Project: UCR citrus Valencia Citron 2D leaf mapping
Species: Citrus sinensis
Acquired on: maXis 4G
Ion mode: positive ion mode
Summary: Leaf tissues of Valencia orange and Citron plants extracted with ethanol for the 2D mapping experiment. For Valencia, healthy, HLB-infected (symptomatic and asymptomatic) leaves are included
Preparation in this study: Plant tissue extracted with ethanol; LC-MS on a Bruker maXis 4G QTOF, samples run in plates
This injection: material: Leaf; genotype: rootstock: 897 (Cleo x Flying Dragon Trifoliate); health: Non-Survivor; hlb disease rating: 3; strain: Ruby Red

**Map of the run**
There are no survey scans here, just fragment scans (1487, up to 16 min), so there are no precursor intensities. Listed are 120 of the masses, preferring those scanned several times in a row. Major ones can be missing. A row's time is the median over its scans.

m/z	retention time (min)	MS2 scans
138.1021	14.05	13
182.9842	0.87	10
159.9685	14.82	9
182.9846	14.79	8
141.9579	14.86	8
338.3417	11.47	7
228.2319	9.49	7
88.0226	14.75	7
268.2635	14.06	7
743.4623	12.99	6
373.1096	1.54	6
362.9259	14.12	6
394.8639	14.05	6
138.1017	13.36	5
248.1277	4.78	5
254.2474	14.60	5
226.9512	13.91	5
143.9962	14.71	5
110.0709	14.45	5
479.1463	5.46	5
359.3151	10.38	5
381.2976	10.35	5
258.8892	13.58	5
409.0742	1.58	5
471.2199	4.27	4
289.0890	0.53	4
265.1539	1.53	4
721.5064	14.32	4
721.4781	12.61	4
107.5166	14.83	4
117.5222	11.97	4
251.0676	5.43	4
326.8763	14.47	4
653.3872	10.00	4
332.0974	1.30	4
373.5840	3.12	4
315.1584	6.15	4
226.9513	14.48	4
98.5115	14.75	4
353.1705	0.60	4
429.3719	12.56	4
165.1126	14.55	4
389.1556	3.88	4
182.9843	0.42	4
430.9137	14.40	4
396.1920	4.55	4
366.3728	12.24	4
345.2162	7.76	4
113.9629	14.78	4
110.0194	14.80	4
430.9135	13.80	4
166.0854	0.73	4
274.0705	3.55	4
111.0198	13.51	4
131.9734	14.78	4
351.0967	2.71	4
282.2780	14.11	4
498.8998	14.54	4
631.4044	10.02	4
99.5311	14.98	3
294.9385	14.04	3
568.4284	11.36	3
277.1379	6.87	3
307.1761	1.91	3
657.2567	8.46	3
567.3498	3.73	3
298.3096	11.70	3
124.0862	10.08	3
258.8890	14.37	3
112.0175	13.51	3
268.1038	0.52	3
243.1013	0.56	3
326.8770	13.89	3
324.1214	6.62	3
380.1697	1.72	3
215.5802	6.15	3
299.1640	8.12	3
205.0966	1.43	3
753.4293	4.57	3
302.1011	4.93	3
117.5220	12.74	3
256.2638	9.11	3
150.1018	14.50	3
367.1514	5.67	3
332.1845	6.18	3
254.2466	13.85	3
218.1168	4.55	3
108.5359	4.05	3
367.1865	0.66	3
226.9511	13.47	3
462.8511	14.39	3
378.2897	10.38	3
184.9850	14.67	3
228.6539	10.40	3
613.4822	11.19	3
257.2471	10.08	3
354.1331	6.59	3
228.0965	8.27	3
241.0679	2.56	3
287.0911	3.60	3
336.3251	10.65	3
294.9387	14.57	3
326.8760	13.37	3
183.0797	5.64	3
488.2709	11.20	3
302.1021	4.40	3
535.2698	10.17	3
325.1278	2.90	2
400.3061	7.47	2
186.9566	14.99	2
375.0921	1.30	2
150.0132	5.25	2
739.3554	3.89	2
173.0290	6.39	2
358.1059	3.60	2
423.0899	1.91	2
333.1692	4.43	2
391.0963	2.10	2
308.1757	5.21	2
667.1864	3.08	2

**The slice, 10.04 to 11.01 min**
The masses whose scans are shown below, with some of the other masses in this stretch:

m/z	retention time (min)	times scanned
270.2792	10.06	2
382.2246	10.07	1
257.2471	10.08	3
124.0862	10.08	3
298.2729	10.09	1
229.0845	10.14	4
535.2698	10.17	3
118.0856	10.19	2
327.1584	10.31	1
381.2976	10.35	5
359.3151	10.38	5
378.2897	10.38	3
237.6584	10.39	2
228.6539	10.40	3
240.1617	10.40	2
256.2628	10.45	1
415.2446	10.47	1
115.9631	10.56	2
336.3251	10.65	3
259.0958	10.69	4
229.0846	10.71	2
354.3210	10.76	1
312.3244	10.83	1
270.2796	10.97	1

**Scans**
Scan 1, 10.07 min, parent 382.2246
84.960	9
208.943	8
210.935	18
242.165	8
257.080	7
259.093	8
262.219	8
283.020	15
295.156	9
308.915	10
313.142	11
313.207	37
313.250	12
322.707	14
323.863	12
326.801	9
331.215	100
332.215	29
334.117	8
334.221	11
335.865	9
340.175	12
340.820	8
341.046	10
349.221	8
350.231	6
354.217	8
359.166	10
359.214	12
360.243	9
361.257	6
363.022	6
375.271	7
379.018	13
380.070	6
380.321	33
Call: Precursor loses C3H6 to 340.175, CH4S to 334.221. Formula: undetermined. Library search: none.

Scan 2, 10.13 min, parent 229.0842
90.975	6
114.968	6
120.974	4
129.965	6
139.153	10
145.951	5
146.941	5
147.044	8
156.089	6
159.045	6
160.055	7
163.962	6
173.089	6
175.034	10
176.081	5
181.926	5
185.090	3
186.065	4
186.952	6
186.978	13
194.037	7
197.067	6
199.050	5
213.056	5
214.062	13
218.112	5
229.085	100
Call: The ion is C14H13O3+. This scan alone may not settle the call.

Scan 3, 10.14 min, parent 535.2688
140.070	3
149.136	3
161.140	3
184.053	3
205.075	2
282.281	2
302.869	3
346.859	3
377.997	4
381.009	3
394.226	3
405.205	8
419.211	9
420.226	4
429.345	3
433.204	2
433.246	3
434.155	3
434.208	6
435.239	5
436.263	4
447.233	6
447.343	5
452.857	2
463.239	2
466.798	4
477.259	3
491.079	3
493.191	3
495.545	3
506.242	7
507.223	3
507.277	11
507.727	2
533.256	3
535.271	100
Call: Precursor loses CO to 507.277. By mass alone: 161.140 C6H17N4O+. Formula: undetermined. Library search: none.

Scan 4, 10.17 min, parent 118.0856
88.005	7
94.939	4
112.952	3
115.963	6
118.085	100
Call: The ion is C5H12NO2+. This scan alone may not settle the call.

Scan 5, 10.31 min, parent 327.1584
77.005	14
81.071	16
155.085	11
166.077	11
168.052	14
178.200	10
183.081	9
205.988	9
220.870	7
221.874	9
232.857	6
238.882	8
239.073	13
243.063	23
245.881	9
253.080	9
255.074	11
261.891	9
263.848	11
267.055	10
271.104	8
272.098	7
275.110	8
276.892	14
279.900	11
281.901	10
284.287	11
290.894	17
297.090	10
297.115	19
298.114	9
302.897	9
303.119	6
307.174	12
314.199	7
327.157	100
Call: Tentative composition C20H23O4+. This scan alone may not settle the call.

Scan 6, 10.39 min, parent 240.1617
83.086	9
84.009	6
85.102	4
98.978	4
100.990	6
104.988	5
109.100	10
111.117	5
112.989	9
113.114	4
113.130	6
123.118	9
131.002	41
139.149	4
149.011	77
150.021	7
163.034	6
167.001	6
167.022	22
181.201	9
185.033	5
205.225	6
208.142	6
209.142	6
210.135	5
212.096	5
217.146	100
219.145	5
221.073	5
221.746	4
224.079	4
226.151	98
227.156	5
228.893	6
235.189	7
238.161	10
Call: By mass alone: 84.009 C3H2NO2+, 83.086 C6H11+. Formula: undetermined. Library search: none.

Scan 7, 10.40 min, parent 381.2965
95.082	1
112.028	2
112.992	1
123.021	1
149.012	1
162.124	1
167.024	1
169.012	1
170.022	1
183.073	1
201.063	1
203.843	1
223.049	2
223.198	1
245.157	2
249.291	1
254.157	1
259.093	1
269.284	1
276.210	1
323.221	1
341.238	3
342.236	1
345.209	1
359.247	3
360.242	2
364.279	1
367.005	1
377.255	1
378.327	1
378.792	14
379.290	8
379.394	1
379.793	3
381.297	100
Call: The ion is C21H42NaO4+. This ion alone may not settle the call.

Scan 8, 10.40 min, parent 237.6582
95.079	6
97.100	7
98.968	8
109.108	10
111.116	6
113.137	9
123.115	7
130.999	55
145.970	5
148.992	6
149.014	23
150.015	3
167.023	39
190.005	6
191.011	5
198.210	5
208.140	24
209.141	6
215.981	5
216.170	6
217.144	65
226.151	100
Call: Formula: undetermined. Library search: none.

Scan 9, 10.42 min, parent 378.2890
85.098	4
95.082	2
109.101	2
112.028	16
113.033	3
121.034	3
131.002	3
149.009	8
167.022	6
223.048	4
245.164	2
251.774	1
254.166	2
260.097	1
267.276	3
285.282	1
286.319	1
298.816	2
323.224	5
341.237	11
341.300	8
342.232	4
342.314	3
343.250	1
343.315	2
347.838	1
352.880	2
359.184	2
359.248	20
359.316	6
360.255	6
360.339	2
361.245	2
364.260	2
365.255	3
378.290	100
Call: Precursor loses HCl to 342.314. By mass alone: 109.101 C8H13+. Formula: undetermined. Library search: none.

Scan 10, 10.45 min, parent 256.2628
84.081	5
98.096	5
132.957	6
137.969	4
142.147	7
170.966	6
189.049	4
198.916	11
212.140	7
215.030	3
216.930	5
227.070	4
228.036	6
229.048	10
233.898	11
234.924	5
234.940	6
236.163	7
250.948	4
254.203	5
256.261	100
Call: Tentative composition C16H34NO+. This scan alone may not settle the call.

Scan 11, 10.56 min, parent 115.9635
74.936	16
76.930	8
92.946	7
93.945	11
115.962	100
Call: Likely inorganic or metal-containing ion. This scan alone may not settle the call.

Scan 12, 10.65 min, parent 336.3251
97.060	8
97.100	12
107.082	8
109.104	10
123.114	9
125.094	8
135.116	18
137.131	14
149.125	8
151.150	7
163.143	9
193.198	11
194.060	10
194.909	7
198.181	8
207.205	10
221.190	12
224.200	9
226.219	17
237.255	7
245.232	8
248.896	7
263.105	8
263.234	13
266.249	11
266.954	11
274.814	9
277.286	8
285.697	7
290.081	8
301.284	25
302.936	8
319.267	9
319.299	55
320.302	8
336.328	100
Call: Tentative composition C22H42NO+.

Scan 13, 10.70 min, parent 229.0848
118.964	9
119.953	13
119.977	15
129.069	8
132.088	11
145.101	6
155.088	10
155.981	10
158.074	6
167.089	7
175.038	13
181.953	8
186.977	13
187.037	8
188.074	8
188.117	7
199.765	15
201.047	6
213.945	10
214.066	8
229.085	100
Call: The ion is C14H13O3+. This scan alone may not settle the call.

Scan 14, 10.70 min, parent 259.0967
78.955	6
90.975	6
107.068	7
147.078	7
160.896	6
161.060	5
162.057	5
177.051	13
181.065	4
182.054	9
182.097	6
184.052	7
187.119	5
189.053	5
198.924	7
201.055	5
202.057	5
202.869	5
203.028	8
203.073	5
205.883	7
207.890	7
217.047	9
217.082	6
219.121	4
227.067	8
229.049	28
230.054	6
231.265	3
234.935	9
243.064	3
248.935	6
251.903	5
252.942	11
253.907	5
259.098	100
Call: Tentative composition C15H15O4+.

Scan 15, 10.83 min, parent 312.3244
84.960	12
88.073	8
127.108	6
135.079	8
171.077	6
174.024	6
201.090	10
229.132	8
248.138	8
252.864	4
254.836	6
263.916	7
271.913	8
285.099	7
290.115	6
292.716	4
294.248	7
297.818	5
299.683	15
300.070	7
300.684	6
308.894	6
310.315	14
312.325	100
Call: Tentative composition C20H42NO+. This scan alone may not settle the call.

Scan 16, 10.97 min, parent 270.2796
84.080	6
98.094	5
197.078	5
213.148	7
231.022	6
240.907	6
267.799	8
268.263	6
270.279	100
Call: The ion is C17H36NO+. This scan alone may not settle the call.

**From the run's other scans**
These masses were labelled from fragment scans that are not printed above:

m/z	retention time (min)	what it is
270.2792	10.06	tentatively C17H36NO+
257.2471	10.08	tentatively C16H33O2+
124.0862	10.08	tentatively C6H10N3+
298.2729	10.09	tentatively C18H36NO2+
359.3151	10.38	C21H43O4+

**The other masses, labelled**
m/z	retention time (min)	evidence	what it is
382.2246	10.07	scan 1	unassigned
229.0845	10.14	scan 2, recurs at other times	probably C14H13O3+ (perhaps background, or a peak's tail)
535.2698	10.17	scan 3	unassigned
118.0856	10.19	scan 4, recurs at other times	probably C5H12NO2+ (perhaps background, or a peak's tail)
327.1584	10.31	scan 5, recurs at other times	tentatively C20H23O4+ (perhaps background, or a peak's tail)
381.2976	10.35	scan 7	probably C21H42NaO4+
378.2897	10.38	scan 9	unassigned
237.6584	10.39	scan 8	unassigned
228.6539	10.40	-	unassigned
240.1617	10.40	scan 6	unassigned
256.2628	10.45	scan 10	tentatively C16H34NO+
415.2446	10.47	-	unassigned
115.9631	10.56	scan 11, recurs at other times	probably an inorganic or metal-containing ion (perhaps background, or a peak's tail)
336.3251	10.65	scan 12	tentatively C22H42NO+
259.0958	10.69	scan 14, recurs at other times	tentatively C15H15O4+ (perhaps background, or a peak's tail)
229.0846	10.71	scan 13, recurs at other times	probably C14H13O3+ (perhaps background, or a peak's tail)
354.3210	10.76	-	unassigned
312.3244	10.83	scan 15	tentatively C20H42NO+
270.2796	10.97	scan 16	probably C17H36NO+